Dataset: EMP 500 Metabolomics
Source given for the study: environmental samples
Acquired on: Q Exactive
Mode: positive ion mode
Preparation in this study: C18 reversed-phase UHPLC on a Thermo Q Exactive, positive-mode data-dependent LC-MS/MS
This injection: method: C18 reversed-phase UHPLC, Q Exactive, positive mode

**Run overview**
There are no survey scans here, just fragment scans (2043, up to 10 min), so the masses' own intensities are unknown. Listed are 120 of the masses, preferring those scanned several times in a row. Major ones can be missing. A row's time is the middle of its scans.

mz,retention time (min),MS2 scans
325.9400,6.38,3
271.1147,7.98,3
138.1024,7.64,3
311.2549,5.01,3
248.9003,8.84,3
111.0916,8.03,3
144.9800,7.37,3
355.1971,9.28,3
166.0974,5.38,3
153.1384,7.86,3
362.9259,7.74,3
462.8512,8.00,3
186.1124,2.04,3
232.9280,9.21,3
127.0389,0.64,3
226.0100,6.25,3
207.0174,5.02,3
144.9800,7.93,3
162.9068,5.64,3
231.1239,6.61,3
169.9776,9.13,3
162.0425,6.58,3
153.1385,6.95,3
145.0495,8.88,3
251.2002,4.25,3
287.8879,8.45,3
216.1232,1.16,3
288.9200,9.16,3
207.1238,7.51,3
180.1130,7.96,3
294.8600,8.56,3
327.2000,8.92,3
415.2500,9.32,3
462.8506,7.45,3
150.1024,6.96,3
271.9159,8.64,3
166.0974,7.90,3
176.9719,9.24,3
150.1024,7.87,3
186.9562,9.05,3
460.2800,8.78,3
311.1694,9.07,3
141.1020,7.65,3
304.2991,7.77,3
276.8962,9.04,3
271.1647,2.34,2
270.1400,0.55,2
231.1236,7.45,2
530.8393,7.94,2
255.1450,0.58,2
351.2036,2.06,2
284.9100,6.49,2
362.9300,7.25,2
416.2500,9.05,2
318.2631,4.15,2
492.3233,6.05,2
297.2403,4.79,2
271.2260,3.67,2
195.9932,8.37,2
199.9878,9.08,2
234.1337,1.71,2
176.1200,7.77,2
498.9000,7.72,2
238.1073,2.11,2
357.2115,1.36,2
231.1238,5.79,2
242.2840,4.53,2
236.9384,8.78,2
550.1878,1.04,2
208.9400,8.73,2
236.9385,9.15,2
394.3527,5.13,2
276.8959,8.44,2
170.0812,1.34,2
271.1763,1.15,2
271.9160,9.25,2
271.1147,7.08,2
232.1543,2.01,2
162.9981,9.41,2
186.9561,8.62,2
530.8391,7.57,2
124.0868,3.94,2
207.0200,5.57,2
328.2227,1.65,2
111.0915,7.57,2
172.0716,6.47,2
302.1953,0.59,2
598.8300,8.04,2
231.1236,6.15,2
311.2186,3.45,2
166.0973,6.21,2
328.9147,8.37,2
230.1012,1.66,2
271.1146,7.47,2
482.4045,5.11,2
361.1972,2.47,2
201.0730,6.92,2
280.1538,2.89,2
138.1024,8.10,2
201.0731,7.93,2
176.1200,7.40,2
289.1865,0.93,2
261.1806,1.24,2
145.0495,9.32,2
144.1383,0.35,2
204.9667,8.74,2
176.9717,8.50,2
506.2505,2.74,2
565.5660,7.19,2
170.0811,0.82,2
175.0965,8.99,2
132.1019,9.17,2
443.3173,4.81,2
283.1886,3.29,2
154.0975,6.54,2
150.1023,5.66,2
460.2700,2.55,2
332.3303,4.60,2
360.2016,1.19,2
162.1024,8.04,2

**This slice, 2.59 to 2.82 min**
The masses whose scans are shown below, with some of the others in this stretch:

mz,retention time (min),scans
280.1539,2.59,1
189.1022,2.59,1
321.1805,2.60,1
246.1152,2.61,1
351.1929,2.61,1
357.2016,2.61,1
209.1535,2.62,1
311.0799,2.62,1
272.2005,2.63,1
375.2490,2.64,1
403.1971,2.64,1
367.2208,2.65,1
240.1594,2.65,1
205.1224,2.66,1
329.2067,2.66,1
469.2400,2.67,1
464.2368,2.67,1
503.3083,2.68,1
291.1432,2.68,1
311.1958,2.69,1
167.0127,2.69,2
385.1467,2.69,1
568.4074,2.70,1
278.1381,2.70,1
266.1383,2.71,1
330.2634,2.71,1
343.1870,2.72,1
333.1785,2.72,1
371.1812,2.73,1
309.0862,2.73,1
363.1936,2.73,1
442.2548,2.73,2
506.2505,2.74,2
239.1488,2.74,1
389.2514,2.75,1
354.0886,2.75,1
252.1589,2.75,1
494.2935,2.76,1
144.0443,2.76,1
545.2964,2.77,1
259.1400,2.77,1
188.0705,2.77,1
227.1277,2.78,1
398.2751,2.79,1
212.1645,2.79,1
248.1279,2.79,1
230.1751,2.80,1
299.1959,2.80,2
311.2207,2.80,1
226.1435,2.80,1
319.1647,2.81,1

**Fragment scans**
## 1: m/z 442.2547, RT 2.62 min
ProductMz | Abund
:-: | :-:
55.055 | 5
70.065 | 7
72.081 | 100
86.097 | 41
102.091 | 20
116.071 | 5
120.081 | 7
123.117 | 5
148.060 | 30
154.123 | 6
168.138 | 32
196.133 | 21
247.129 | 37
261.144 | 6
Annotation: Likely formula C21H35N3O7 ([M+H]+, ion C21H36N3O7+).
Peaks: 261.144: C11H21N2O5+ (loss of C10H15NO2); 247.129: C10H19N2O5+ (loss of C11H17NO2); 196.133: C11H18NO2+; 168.138: C10H18NO+; 154.123: C9H16NO+; 148.060: C5H10NO4+; 123.117: C9H15+; 120.081: C8H10N+; 116.071: C5H10NO2+; 102.091: C5H12NO+; 86.097: C5H12N+; 72.081: C4H10N+; 70.065: C4H8N+; 55.055: C4H7+

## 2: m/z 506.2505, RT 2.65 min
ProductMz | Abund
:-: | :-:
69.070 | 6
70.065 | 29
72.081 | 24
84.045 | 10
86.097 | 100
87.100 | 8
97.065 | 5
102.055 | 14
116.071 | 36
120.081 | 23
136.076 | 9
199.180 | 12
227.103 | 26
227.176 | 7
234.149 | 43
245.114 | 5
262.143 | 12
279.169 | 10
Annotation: By mass alone: 136.076 C8H10NO+, 120.081 C8H10N+, 116.071 C5H10NO2+, 102.055 C4H8NO2+, 97.065 C6H9O+, 86.097 C5H12N+, 84.045 C4H6NO+, 72.081 C4H10N+, 70.065 C4H8N+, 69.070 C5H9+. Possible markers: 120.081 (phenylalanine immonium), 86.097 (leucine or isoleucine immonium), 70.065 (proline immonium). Formula: undetermined. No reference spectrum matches.

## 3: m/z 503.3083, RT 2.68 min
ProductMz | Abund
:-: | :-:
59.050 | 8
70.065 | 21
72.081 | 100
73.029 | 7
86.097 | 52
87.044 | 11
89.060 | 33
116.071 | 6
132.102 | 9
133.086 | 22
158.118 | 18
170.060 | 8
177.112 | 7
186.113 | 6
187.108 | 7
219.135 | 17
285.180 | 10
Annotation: By mass alone: 158.118 C8H16NO2+, 133.086 C6H13O3+, 132.102 C6H14NO2+, 116.071 C5H10NO2+, 89.060 C4H9O2+, 87.044 C4H7O2+, 86.097 C5H12N+, 73.029 C3H5O2+, 72.081 C4H10N+, 70.065 C4H8N+, 59.050 C3H7O+. Possible markers: 133.086 (polyethylene glycol unit), 89.060 (polyethylene glycol unit), 86.097 (leucine or isoleucine immonium). Formula: undetermined. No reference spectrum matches.

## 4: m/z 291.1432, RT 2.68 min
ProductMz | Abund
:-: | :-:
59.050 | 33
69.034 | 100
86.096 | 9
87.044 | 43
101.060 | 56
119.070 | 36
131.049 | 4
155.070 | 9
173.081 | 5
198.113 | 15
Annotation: Tentatively COC(=O)CC(C)OC(=O)CC(C)OC(=O)CC(C)O (C13H22O7, [M+H]+).
Peaks: 173.081: C8H13O4+ (loss of C5H10O3); 155.070: C8H11O3+ (loss of C5H12O4); 131.049: C9H7O+; 119.070: C5H11O3+ (loss of C8H12O4); 101.060: C5H9O2+ (loss of C8H14O5); 87.044: C4H7O2+; 69.034: C4H5O+; 59.050: C3H7O+
Chance of each structure for C13H22O7 [M+H]+: 0.52 COC(=O)CC(C)OC(=O)CC(C)OC(=O)CC(C)O; 0.04 3-[3-(4-hydroxybutanoyloxy)pentanoyloxy]butanoic acid, CCC(CC(=O)OC(C)CC(=O)O)OC(=O)CCCO; 0.44 not listed

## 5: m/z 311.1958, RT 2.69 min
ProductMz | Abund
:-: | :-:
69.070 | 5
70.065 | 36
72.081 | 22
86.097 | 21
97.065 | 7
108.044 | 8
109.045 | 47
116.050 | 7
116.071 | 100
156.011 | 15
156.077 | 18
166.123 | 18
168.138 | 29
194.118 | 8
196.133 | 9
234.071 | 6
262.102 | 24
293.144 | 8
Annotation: Likely formula C16H26N2O4 ([M+H]+, ion C16H27N2O4+).
Peaks: 196.133: C11H18NO2+ (loss of C5H9NO2); 194.118: C11H16NO2+ (loss of C5H11NO2); 168.138: C10H18NO+ (loss of C6H9NO3); 166.123: C10H16NO+ (loss of C6H11NO3); 116.071: C5H10NO2+ (loss of C11H17NO2); 116.050: C8H6N+; 108.044: C6H6NO+; 97.065: C6H9O+; 86.097: C5H12N+; 72.081: C4H10N+; 70.065: C4H8N+; 69.070: C5H9+
Chance of each structure for C16H26N2O4 [M+H]+: 0.11 CCCC=CC(=O)NC(C(=O)N1CCCC1C(=O)O)C(C)C (in silico); 0.89 not listed

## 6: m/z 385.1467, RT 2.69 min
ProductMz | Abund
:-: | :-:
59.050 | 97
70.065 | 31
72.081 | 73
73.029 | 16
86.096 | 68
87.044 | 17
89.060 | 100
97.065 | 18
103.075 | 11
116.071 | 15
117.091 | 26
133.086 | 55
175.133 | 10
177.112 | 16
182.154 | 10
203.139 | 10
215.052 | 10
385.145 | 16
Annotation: By mass alone: 133.086 C6H13O3+, 116.071 C5H10NO2+, 97.065 C6H9O+, 89.060 C4H9O2+, 87.044 C4H7O2+, 86.096 C5H12N+, 73.029 C3H5O2+, 72.081 C4H10N+, 70.065 C4H8N+, 59.050 C3H7O+. Possible markers: 133.086 (polyethylene glycol unit), 89.060 (polyethylene glycol unit), 86.096 (leucine or isoleucine immonium). Formula: undetermined. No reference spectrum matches.

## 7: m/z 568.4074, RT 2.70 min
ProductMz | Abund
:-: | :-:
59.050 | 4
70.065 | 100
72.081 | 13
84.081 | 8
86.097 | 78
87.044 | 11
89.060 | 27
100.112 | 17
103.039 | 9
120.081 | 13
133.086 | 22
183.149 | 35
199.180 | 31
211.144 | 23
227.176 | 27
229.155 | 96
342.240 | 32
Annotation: Likely formula C29H53N5O6 ([M+H]+, ion C29H54N5O6+).
Peaks: 342.240: C17H32N3O4+; 229.155: C11H21N2O3+; 227.176: C12H23N2O2+; 211.144: C11H19N2O2+; 199.180: C11H23N2O+; 183.149: C10H19N2O+; 120.081: C8H10N+; 103.039: C4H7O3+; 100.112: C6H14N+; 87.044: C4H7O2+; 86.097: C5H12N+; 84.081: C5H10N+; 72.081: C4H10N+; 70.065: C4H8N+; 59.050: C3H7O+

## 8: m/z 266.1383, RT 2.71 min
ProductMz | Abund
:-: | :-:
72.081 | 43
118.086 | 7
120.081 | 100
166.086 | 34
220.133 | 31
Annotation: Composition C14H20NO4+; not identified further. Class: Carboxylic acids and derivatives.
Peaks: 220.133: C13H18NO2+ (loss of CH2O2); 166.086: C9H12NO2+ (loss of C5H8O2); 120.081: C8H10N+ (loss of C6H10O4); 118.086: C5H12NO2+ (loss of C9H8O2); 72.081: C4H10N+ (loss of C10H10O4)

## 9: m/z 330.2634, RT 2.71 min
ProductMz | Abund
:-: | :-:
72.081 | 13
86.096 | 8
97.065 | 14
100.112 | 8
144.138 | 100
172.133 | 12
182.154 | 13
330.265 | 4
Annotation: Likely formula C18H35NO4 ([M+H]+, ion C18H36NO4+).
Peaks: 330.265: C18H36NO4+ (precursor); 182.154: C11H20NO+ (loss of C7H16O3); 172.133: C9H18NO2+ (loss of C9H18O2); 144.138: C8H18NO+ (loss of C10H18O3); 100.112: C6H14N+; 97.065: C6H9O+; 86.096: C5H12N+; 72.081: C4H10N+

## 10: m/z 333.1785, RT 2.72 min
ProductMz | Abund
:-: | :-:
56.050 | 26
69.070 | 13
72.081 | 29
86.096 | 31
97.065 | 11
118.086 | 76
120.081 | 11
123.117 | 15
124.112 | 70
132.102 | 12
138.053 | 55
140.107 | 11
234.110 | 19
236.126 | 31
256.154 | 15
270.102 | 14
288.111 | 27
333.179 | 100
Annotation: Comes out with scan 5, and together they fit one molecule, C16H26N2O4, as [M+H]+ there and [M+Na]+ here. The ion is then C16H26N2NaO4+.
Peaks: 333.179: C16H26N2NaO4+ (precursor); 256.154: C13H22NO4+ (loss of C3H4NNa); 236.126: C11H19NNaO3+ (loss of C5H7NO); 234.110: C11H17NNaO3+ (loss of C5H9NO); 140.107: C8H14NO+ (loss of C8H12NNaO3); 138.053: C5H9NNaO2+ (loss of C11H17NO2); 132.102: C6H14NO2+; 124.112: C8H14N+; 123.117: C9H15+; 120.081: C8H10N+; 118.086: C5H12NO2+; 97.065: C6H9O+; 86.096: C5H12N+; 72.081: C4H10N+; 69.070: C5H9+; 56.050: C3H6N+

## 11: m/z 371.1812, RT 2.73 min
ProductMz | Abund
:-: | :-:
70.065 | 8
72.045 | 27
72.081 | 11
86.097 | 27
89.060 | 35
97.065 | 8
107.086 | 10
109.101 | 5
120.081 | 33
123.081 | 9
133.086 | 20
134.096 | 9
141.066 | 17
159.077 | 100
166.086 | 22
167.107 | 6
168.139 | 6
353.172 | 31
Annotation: Precursor loses H2O to 353.172. Candidate ion formulas, none certain: C17H27N2O7+ 0.81. Top candidate: [M+H]+ of C17H26N2O7. Assuming C17H27N2O7+: assigned product ions: 353.172 C17H25N2O6+, 168.139 C10H18NO+, 167.107 C10H15O2+, 166.086 C9H12NO2+, 159.077 C6H11N2O3+, 141.066 C6H9N2O2+, 134.096 C9H12N+, 133.086 C6H13O3+, 123.081 C8H11O+, 120.081 C8H10N+, 109.101 C8H13+, 107.086 C8H11+, 97.065 C6H9O+, 89.060 C4H9O2+, 86.097 C5H12N+, 72.081 C4H10N+, 72.045 C3H6NO+, 70.065 C4H8N+. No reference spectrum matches.

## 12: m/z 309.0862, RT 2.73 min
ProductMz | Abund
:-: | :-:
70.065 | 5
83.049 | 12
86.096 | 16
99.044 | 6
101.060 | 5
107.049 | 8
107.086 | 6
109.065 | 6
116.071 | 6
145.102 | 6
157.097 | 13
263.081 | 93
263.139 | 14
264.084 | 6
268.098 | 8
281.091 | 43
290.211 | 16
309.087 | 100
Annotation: Tentatively Flazin, O=C(O)c1cc2c([nH]c3ccccc32)c(-c2ccc(CO)o2)n1 (C17H12N2O4, [M+H]+). This scan alone may not settle the call.
Peaks: 309.087: C17H13N2O4+ (precursor); 281.091: C16H13N2O3+ (loss of CO); 263.081: C16H11N2O2+ (loss of CH2O2); 107.049: C7H7O+; 99.044: C5H7O2+; 83.049: C5H7O+
Chance of each structure for C17H12N2O4 [M+H]+: 0.67 Flazin, O=C(O)c1cc2c([nH]c3ccccc32)c(-c2ccc(CO)o2)n1; 0.33 not listed

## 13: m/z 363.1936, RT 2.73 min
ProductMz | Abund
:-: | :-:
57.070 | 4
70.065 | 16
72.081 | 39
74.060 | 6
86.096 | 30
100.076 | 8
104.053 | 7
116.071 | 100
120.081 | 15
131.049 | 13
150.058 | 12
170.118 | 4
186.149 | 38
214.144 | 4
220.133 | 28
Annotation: By mass alone: 120.081 C8H10N+, 116.071 C5H10NO2+, 86.096 C5H12N+, 74.060 C3H8NO+, 72.081 C4H10N+, 70.065 C4H8N+. Possible markers: 86.096 (leucine or isoleucine immonium), 70.065 (proline immonium). Candidate ion formulas, none certain: C16H31N2O5S+ 0.15. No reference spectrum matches.

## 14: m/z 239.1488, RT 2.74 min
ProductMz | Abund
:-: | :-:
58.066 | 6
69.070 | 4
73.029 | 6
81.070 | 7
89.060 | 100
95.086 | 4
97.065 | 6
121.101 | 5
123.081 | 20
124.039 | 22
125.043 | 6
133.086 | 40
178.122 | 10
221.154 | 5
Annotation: [M+H]+ of C10H22O6; probably pentaethylene glycol, OCCOCCOCCOCCOCCO or a near isomer.
Peaks: 133.086: C6H13O3+ (loss of C4H10O3); 123.081: C8H11O+; 121.101: C9H13+; 97.065: C6H9O+; 95.086: C7H11+; 89.060: C4H9O2+ (loss of C6H14O4); 81.070: C6H9+; 73.029: C3H5O2+; 69.070: C5H9+
Chance of each structure for C10H22O6 [M+H]+: 0.28 pentaethylene glycol, OCCOCCOCCOCCOCCO; 0.72 not listed

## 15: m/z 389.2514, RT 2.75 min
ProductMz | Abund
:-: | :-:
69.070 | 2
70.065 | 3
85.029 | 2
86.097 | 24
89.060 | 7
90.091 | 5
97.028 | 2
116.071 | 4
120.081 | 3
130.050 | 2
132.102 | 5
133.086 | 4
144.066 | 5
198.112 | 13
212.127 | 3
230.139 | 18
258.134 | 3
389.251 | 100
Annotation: By mass alone: 144.066 C6H10NO3+, 133.086 C6H13O3+, 130.050 C5H8NO3+, 120.081 C8H10N+, 116.071 C5H10NO2+, 97.028 C5H5O2+, 90.091 C4H12NO+, 89.060 C4H9O2+, 86.097 C5H12N+, 85.029 C4H5O2+, 70.065 C4H8N+, 69.070 C5H9+. Possible markers: 133.086 (polyethylene glycol unit), 89.060 (polyethylene glycol unit), 86.097 (leucine or isoleucine immonium). Formula: undetermined. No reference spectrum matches.

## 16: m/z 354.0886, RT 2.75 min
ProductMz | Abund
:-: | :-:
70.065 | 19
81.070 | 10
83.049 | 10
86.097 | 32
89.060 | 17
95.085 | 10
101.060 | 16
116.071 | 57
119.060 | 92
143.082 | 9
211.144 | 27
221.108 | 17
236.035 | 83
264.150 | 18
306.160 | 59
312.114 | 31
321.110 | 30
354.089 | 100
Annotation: Likely formula C16H14F3N3OS ([M+H]+, ion C16H15F3N3OS+).
Peaks: 354.089: C16H15F3N3OS+ (precursor); 321.110: C16H14F3N3O+•; 119.060: C7H7N2+; 95.085: C7H11+; 86.097: C5H12N+; 83.049: C5H7O+; 81.070: C6H9+; 70.065: C4H8N+
Chance of each structure for C16H14F3N3OS [M+H]+: 0.47 Cc1c(OCC(F)(F)F)ccnc1CSc1nc2ccccc2[nH]1; 0.06 Cc1cnc(CSc2nc3ccccc3[nH]2)cc1OCC(F)(F)F; 0.47 not listed

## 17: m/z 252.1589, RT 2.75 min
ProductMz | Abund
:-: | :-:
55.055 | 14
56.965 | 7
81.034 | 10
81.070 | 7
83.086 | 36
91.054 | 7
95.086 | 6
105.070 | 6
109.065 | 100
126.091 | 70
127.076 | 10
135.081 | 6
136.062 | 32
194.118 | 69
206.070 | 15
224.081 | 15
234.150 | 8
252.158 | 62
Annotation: Composition C14H22NO3+; not identified further.
Peaks: 252.158: C14H22NO3+ (precursor); 234.150: C14H20NO2+ (loss of H2O); 194.118: C11H16NO2+ (loss of C3H6O); 135.081: C9H11O+ (loss of C5H11NO2); 127.076: C7H11O2+ (loss of C7H11NO); 126.091: C7H12NO+ (loss of C7H10O2); 109.065: C7H9O+ (loss of C7H13NO2); 105.070: C8H9+ (loss of C6H13NO3); 95.086: C7H11+ (loss of C7H11NO3); 91.054: C7H7+ (loss of C7H15NO3); 83.086: C6H11+ (loss of C8H11NO3); 81.070: C6H9+ (loss of C8H13NO3); 81.034: C5H5O+ (loss of C9H17NO2); 55.055: C4H7+ (loss of C10H15NO3)

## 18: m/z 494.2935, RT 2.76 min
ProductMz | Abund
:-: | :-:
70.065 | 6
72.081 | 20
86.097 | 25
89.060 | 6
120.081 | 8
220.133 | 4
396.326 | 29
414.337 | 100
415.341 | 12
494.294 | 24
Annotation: Ion formula probably C27H44NO5S+.
Peaks: 494.294: C27H44NO5S+ (precursor); 414.337: C27H44NO2+ (loss of SO3); 396.326: C27H42NO+ (loss of H2O4S); 220.133: C13H18NO2+; 120.081: C8H10N+; 86.097: C5H12N+; 72.081: C4H10N+; 70.065: C4H8N+

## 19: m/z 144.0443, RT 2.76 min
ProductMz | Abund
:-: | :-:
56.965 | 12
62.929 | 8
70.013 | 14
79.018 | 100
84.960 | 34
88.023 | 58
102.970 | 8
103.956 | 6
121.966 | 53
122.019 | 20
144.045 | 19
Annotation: Ion formula probably C9H6NO+. This scan alone may not settle the call. Much of the strong signal is not assigned to this ion.

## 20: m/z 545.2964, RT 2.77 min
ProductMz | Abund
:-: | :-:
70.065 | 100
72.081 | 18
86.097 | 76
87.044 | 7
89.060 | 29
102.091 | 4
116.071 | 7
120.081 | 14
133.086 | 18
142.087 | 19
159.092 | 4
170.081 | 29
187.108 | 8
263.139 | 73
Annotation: Ion formula probably C28H41N4O7+.
Peaks: 263.139: C14H19N2O3+; 187.108: C8H15N2O3+; 170.081: C8H12NO3+; 159.092: C10H11N2+; 142.087: C7H12NO2+; 120.081: C8H10N+; 116.071: C5H10NO2+; 102.091: C5H12NO+; 87.044: C4H7O2+; 86.097: C5H12N+; 72.081: C4H10N+; 70.065: C4H8N+

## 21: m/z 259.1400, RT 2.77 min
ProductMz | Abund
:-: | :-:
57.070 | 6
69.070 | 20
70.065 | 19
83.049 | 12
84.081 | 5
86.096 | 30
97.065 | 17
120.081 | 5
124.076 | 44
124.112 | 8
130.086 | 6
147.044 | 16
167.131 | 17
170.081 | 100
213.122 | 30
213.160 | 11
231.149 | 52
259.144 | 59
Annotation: By mass alone: 170.081 C8H12NO3+, 124.112 C8H14N+, 124.076 C7H10NO+, 120.081 C8H10N+, 86.096 C5H12N+, 84.081 C5H10N+, 83.049 C5H7O+, 70.065 C4H8N+, 69.070 C5H9+, 57.070 C4H9+. Possible markers: 86.096 (leucine or isoleucine immonium), 70.065 (proline immonium). Formula: undetermined. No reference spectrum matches.

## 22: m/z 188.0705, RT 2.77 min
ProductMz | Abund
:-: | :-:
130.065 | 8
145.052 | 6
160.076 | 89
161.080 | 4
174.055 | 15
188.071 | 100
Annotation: Composition C11H10NO2+; not identified further.
Peaks: 188.071: C11H10NO2+ (precursor); 174.055: C10H8NO2+ (loss of CH2); 160.076: C10H10NO+ (loss of CO); 130.065: C9H8N+ (loss of C2H2O2)

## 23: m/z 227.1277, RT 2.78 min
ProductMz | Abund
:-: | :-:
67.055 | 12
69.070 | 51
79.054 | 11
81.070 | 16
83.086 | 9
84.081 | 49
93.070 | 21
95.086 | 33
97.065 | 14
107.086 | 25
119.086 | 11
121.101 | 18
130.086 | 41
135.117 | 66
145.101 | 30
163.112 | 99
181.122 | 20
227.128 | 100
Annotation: Precursor loses CH2O2 to 181.122, CH2O2 + H2O to 163.112, C5H8O4 to 95.086, C6H10O4 to 81.070. By mass alone: 163.112 C11H15O+, 135.117 C10H15+, 121.101 C9H13+, 119.086 C9H11+, 107.086 C8H11+, 95.086 C7H11+, 93.070 C7H9+, 84.081 C5H10N+, 83.086 C6H11+, 81.070 C6H9+, 79.054 C6H7+, 69.070 C5H9+, 67.055 C5H7+. Possible markers: 84.081 (lysine or pipecolate immonium). Formula: undetermined. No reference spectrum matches.

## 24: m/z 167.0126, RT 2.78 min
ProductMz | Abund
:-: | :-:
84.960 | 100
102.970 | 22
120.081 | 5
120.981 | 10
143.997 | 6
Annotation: Likely inorganic or metal-containing ion.

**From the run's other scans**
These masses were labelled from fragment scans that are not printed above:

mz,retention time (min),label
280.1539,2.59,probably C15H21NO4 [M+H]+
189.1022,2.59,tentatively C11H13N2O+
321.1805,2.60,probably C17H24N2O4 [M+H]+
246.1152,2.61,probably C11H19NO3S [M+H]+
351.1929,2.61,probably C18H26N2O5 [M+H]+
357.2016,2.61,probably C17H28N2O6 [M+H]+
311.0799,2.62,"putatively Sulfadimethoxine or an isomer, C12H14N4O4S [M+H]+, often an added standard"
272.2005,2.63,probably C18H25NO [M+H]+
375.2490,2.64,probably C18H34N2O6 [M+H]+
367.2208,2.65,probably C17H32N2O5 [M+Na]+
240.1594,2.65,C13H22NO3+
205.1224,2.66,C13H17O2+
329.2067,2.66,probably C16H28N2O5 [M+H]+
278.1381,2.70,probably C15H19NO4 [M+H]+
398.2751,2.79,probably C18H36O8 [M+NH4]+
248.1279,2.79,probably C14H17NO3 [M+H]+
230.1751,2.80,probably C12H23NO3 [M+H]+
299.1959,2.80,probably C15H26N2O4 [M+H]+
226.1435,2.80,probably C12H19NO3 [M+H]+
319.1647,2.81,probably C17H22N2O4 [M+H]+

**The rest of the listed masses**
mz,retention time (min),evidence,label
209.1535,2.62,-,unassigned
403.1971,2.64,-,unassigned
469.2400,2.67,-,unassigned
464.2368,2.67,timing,probably [M+Na]+ of the molecule that gives 442.2548 (C21H35N3O7)
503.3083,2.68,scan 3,unassigned
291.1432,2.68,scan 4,"tentatively COC(=O)CC(C)OC(=O)CC(C)OC(=O)CC(C)O, C13H22O7 [M+H]+"
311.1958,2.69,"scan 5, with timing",probably [M+H]+ of the molecule that gives 333.1785 (C16H26N2O4)
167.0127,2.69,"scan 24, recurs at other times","probably an inorganic or metal-containing ion (perhaps background, or a peak's tail)"
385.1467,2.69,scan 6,unassigned
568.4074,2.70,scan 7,probably C29H53N5O6 [M+H]+
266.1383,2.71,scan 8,C14H20NO4+
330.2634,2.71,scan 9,probably C18H35NO4 [M+H]+
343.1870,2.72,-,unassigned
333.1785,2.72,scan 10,probably C16H26N2O4 [M+Na]+
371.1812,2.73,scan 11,unassigned
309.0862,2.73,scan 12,"tentatively Flazin, C17H12N2O4 [M+H]+"
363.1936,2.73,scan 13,unassigned
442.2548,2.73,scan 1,probably C21H35N3O7 [M+H]+
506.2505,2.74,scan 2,unassigned
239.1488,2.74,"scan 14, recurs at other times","likely pentaethylene glycol or an isomer, C10H22O6 [M+H]+, usually a lab contaminant (perhaps background, or a peak's tail)"
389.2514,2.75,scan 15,unassigned
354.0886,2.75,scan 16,probably C16H14F3N3OS [M+H]+
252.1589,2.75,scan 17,C14H22NO3+
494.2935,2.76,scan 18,tentatively C27H44NO5S+
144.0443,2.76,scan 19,tentatively C9H6NO+ (the spectrum may be mixed)
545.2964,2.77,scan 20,tentatively C28H41N4O7+
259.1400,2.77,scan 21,unassigned
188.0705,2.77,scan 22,C11H10NO2+
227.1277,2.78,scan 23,unassigned
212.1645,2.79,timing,probably [M+H-H2O]+ of the molecule that gives 230.1751 (C12H23NO3)
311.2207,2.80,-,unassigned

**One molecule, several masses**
- At 2.72 min, 2 masses probably come from one molecule, C16H26N2O4: 333.1785 [M+Na]+ and 311.1958 [M+H]+.
- At 2.73 min, 2 masses probably come from one molecule, C21H35N3O7: 442.2548 [M+H]+ and 464.2368 [M+Na]+.
- At 2.80 min, 2 masses probably come from one molecule, C12H23NO3: 230.1751 [M+H]+ and 212.1645 [M+H-H2O]+.